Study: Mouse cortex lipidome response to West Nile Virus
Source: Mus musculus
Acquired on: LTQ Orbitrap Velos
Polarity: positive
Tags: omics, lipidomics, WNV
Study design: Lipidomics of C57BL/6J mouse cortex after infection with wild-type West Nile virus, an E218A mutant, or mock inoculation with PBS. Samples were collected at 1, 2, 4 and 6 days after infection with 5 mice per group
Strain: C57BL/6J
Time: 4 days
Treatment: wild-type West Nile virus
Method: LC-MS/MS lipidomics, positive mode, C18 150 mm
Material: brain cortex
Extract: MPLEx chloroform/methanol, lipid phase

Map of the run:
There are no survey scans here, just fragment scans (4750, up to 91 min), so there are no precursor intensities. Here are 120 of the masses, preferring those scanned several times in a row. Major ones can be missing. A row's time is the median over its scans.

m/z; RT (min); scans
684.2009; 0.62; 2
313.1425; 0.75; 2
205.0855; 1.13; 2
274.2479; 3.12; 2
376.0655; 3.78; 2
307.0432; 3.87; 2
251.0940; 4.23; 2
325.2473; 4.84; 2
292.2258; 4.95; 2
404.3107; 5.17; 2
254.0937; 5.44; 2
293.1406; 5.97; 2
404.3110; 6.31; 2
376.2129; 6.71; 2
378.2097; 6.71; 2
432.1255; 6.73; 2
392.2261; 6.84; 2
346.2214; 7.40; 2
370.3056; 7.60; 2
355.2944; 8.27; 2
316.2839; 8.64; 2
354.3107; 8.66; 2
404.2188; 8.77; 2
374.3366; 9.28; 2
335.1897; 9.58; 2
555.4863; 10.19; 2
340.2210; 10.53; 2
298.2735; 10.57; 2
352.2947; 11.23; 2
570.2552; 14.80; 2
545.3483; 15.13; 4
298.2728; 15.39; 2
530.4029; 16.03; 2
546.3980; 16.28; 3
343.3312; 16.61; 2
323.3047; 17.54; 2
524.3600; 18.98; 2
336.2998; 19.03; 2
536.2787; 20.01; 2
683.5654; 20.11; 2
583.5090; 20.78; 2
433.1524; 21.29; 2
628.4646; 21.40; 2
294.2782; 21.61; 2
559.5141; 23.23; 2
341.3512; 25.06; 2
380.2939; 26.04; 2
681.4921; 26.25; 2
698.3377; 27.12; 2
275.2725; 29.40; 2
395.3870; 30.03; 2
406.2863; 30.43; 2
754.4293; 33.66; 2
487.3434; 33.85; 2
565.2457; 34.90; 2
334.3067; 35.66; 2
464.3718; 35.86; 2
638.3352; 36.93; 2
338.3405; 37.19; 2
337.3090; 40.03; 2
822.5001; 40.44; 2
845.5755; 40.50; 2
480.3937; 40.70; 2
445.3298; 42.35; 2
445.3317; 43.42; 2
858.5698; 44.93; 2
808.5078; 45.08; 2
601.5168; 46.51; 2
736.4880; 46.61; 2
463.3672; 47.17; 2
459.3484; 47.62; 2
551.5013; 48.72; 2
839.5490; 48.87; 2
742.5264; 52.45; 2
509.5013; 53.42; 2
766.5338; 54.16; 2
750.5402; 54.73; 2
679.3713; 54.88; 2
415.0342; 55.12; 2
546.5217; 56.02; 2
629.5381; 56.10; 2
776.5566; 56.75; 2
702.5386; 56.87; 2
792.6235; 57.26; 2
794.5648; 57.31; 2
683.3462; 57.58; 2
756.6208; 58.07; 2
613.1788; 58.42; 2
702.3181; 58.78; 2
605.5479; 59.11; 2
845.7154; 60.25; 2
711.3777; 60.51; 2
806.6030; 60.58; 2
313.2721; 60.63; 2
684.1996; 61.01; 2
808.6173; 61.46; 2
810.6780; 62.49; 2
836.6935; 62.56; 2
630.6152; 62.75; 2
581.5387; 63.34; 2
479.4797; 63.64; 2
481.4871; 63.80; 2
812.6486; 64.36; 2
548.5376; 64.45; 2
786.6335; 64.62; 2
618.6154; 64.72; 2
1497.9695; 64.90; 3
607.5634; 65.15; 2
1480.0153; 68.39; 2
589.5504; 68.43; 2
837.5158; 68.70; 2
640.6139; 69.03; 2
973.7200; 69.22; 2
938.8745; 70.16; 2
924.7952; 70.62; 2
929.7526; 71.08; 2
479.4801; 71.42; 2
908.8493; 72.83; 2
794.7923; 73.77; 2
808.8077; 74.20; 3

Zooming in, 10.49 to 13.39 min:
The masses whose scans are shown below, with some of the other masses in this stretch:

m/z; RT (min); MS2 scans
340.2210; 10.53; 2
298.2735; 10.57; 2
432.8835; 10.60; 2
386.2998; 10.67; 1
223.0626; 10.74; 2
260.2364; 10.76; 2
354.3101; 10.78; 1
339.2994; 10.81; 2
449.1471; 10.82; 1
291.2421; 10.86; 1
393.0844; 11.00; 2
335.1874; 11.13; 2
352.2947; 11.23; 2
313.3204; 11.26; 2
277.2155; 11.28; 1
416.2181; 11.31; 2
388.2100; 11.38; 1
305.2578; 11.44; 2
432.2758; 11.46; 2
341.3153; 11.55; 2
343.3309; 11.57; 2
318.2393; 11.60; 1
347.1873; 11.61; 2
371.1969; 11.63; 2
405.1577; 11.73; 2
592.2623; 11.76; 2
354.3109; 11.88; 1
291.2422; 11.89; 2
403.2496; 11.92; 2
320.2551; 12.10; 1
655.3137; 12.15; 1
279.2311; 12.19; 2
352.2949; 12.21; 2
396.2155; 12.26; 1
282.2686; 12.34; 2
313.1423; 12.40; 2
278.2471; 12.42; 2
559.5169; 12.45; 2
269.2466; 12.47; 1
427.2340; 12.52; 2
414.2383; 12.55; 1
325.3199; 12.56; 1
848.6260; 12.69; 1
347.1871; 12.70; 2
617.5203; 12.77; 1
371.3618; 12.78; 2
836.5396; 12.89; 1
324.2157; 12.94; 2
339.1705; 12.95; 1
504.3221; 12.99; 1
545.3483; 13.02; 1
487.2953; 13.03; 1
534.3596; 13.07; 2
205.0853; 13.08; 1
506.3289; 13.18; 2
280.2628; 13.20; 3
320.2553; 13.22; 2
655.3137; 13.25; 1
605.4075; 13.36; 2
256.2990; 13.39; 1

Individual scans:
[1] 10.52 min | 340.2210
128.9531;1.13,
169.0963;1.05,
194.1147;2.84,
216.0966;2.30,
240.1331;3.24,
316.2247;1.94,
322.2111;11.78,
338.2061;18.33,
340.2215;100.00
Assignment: C17H30N3O4+ fits the precursor's mass; [M+H]+ of C17H29N3O4. Structure not assigned.

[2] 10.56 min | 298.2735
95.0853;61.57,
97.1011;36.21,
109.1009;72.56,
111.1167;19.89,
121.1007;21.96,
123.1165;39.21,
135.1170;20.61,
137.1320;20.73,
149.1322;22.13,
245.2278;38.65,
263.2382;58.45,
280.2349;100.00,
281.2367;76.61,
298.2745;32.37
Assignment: Neutral losses: H2O + NH3 to 263.2382. Best ion formula, uncertain: C18H36NO2+. This scan alone may not settle the call.

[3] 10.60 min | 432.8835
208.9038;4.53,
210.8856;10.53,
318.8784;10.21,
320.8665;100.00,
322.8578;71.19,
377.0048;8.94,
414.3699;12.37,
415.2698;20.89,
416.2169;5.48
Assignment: Reads as inorganic or metal-containing ion. This scan alone may not settle the call.

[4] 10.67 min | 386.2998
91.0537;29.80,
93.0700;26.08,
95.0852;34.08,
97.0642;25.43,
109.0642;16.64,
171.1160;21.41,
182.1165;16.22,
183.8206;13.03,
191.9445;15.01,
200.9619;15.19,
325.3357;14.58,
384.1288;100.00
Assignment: By mass alone: 171.1160 C13H15+, 95.0852 C7H11+, 93.0700 C7H9+, 91.0537 C7H7+. Often a marker: 91.0537 (benzyl or tropylium); isomers are possible.

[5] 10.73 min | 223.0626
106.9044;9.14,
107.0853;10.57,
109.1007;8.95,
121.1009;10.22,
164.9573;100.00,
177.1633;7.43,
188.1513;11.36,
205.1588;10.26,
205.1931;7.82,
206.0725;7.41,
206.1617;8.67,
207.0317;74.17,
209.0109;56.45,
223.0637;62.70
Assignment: By mass alone: 107.0853 C8H11+.

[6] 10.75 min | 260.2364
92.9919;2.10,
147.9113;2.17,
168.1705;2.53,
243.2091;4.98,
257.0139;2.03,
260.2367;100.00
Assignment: Best ion formula, uncertain: C18H30N+. This scan alone may not settle the call.

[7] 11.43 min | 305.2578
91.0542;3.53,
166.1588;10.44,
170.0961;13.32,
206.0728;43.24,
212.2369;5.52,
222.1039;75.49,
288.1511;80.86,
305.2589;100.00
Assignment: Ion formula C19H33N2O+; adduct and structure open. This scan alone may not settle the call.

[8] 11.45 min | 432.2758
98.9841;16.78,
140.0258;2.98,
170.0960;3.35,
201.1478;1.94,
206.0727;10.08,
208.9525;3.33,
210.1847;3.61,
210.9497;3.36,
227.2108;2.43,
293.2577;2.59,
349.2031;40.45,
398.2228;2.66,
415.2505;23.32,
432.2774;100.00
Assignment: Neutral losses: NH3 to 415.2505. By mass alone: 170.0960 C12H12N+.

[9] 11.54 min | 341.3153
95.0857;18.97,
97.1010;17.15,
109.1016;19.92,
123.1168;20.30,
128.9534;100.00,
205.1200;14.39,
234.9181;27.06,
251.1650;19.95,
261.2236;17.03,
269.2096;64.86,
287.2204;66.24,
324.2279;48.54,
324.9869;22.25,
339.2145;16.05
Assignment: By mass alone: 123.1168 C9H15+, 109.1016 C8H13+, 97.1010 C7H13+, 95.0857 C7H11+.

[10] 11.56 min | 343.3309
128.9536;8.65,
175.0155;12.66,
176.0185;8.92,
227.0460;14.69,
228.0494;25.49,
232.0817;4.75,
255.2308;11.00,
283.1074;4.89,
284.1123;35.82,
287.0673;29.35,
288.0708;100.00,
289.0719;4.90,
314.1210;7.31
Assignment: Best ion formula, uncertain: C20H43N2O2+. This scan alone may not settle the call. Much of the strong signal is not assigned to this ion.

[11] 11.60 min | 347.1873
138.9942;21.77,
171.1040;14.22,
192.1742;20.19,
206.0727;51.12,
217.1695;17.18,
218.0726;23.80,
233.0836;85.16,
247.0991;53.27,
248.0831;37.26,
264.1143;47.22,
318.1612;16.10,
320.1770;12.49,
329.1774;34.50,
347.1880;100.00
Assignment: Neutral losses: H2O to 329.1774, HCN to 320.1770. Assigned ions: 247.0991 C14H16ClN2+, 233.0836 C13H14ClN2+. Ion C20H28ClN2O+, likely [M+H]+ of C20H27ClN2O; structure open.

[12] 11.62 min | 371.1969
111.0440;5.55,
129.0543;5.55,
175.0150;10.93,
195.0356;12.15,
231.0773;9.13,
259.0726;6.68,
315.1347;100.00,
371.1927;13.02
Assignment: Neutral losses: C4H8 to 315.1347. By mass alone: 129.0543 C6H9O3+, 111.0440 C6H7O2+. Ranked ion formulas (unconfirmed): C19H32O5P+, score 0.27.

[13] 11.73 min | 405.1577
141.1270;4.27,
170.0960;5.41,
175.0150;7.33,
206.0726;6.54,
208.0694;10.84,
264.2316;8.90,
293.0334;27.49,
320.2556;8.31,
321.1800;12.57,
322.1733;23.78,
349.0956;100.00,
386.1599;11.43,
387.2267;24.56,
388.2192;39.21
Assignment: Neutral losses: C4H8 to 349.0956. By mass alone: 170.0960 C12H12N+.

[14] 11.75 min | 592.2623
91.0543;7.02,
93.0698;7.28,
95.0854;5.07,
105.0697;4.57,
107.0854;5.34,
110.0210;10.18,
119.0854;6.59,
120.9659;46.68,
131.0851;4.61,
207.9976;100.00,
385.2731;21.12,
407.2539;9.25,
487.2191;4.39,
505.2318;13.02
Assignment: Assigned product ions: 385.2731 C25H37O3+, 207.9976 C3H8NNaO6P+, 119.0854 C9H11+, 110.0210 C3H5NNaO2+, 93.0698 C7H9+, 91.0543 C7H7+. Probably LPS 22:6, C28H44NO9P, as [M+Na]+.

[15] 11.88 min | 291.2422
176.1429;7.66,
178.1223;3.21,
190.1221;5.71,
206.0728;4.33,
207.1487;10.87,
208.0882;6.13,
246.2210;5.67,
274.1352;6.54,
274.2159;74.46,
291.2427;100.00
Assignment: Neutral losses: NH3 to 274.2159. Ion formula C18H31N2O+; adduct and structure open. This scan alone may not settle the call.

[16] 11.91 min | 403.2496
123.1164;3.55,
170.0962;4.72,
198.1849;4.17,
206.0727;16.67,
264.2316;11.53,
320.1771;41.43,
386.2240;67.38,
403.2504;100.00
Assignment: Neutral losses: NH3 to 386.2240. Ranked ion formulas (unconfirmed): C24H36ClN2O+, score 0.64; C22H35N4OS+, score 0.28. If right, neutral C24H35ClN2O, [M+H]+. If C24H36ClN2O+: assigned product ions: 386.2240 C24H33ClNO+, 320.1771 C19H27ClNO+, 264.2316 C17H30NO+, 206.0727 C12H13ClN+, 198.1849 C12H24NO+, 170.0962 C12H12N+.

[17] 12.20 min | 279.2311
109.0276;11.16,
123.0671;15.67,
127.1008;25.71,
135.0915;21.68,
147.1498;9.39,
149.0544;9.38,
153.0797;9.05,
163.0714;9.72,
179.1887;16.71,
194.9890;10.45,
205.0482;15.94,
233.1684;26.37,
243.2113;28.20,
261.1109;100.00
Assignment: Neutral losses: 2 H2O to 243.2113. Ion formula C18H31O2+; adduct and structure open. This scan alone may not settle the call. Much of the strong signal is not assigned to this ion.

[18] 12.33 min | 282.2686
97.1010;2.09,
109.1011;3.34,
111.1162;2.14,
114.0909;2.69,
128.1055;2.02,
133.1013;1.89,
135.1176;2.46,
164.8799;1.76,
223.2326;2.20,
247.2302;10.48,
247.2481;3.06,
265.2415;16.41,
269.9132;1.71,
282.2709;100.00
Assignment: No confident match or formula.

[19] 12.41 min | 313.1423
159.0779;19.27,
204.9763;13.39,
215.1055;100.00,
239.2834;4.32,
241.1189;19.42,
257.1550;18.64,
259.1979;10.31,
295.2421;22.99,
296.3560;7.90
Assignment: Best ion formula, uncertain: C19H21O4+.

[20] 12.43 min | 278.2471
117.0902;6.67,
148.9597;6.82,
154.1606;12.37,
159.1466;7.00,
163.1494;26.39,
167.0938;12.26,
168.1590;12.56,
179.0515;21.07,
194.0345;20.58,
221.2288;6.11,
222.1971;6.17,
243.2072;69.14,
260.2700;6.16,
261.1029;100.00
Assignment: Ion formula C18H32NO+; adduct and structure open. This scan alone may not settle the call. Much of the strong signal is not assigned to this ion.

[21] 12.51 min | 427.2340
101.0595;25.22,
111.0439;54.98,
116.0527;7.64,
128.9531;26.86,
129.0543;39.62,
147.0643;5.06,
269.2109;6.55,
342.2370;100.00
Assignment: By mass alone: 111.0439 C6H7O2+, 101.0595 C5H9O2+.

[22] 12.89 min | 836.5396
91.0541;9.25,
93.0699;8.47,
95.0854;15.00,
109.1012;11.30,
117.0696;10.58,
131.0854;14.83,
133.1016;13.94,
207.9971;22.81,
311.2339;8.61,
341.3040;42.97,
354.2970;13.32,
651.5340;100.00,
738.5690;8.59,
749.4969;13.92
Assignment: Lipid: PS 40:6 (C46H78NO10P, [M+H]+).

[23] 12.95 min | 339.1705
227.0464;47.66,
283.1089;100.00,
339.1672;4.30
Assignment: Neutral losses: C4H8 to 283.1089. Ranked ion formulas (unconfirmed): C18H28O4P+, score 0.28; C23H24NaO+, score 0.16.

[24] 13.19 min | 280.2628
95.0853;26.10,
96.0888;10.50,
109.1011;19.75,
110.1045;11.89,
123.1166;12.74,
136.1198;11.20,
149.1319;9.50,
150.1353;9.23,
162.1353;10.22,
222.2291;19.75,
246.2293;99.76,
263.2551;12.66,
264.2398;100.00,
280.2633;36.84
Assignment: Ion formula C18H34NO+; adduct and structure open. This scan alone may not settle the call. Much of the strong signal is not assigned to this ion.

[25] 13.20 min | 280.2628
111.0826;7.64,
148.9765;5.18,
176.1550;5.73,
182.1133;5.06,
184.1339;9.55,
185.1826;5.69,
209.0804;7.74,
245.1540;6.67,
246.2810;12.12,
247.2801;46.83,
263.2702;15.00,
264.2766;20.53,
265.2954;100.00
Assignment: Ion formula C18H34NO+; adduct and structure open. This scan alone may not settle the call. Much of the strong signal is not assigned to this ion.

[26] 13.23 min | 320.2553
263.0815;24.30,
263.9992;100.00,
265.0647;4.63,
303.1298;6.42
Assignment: Best ion formula, uncertain: C20H34NO2+. This scan alone may not settle the call.

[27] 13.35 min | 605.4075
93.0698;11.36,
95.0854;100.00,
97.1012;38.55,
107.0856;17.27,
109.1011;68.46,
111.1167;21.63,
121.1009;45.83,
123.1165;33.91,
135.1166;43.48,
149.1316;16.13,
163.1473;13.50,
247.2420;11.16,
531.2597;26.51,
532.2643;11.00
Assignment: By mass alone: 135.1166 C10H15+, 121.1009 C9H13+, 109.1011 C8H13+, 97.1012 C7H13+, 95.0854 C7H11+. Ranked ion formulas (unconfirmed): C41H53N2O2+, score 0.09.

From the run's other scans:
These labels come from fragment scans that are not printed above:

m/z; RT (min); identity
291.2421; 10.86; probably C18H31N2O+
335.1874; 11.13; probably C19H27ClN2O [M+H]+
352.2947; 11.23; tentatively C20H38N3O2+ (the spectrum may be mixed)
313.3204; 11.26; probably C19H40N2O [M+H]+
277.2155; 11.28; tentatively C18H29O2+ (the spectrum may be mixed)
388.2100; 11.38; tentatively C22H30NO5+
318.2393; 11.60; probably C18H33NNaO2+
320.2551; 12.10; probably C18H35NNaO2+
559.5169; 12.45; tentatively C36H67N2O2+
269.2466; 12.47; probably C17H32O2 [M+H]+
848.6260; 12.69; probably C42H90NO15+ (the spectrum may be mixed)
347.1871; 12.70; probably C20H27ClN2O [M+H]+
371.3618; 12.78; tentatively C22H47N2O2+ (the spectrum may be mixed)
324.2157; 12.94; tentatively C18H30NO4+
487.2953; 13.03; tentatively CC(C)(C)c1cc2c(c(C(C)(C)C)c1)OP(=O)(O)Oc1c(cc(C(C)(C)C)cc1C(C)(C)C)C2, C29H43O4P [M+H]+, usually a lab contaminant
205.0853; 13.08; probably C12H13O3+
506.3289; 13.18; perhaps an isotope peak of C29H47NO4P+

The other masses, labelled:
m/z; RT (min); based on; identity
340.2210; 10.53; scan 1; probably C17H29N3O4 [M+H]+
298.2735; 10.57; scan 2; tentatively C18H36NO2+
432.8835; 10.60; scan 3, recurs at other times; probably an inorganic or metal-containing ion (perhaps background, or a peak's tail)
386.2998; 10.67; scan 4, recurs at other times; unassigned (perhaps background, or a peak's tail)
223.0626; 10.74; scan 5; unassigned
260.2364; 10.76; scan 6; tentatively C18H30N+
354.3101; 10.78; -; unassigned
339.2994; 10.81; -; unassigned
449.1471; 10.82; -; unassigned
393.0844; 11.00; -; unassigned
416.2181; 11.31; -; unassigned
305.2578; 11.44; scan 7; probably C19H33N2O+
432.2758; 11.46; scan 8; unassigned
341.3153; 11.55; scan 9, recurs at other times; unassigned (perhaps background, or a peak's tail)
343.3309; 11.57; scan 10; tentatively C20H43N2O2+ (the spectrum may be mixed)
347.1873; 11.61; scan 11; probably C20H27ClN2O [M+H]+
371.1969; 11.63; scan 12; unassigned
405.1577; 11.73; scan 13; unassigned
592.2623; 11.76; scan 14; likely LPS 22:6, C28H44NO9P [M+Na]+
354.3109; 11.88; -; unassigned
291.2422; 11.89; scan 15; probably C18H31N2O+
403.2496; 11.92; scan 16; unassigned
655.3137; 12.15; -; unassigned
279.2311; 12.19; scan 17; probably C18H31O2+ (the spectrum may be mixed)
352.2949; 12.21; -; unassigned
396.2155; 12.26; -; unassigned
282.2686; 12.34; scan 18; unassigned
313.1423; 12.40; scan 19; tentatively C19H21O4+
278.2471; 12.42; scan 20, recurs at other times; probably C18H32NO+ (the spectrum may be mixed) (perhaps background, or a peak's tail)
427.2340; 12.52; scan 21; unassigned
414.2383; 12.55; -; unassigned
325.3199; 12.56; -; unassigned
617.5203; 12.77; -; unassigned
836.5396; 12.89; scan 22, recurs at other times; PS 40:6, C46H78NO10P [M+H]+ (perhaps background, or a peak's tail)
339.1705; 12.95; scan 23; unassigned
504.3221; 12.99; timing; probably [M+NH4]+ of the molecule that gives 487.2953 (C29H43O4P), usually a lab contaminant
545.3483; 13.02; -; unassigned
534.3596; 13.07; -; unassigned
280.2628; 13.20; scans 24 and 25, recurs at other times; probably C18H34NO+ (the spectrum may be mixed) (perhaps background, or a peak's tail)
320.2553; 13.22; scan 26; tentatively C20H34NO2+
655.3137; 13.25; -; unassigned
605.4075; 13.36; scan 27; unassigned
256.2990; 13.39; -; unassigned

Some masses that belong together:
- At 13.03 min, 2 masses probably come from one molecule, tentatively CC(C)(C)c1cc2c(c(C(C)(C)C)c1)OP(=O)(O)Oc1c(cc(C(C)(C)C)cc1C(C)(C)C)C2 (C29H43O4P), usually a lab contaminant: 487.2953 [M+H]+ and 504.3221 [M+NH4]+.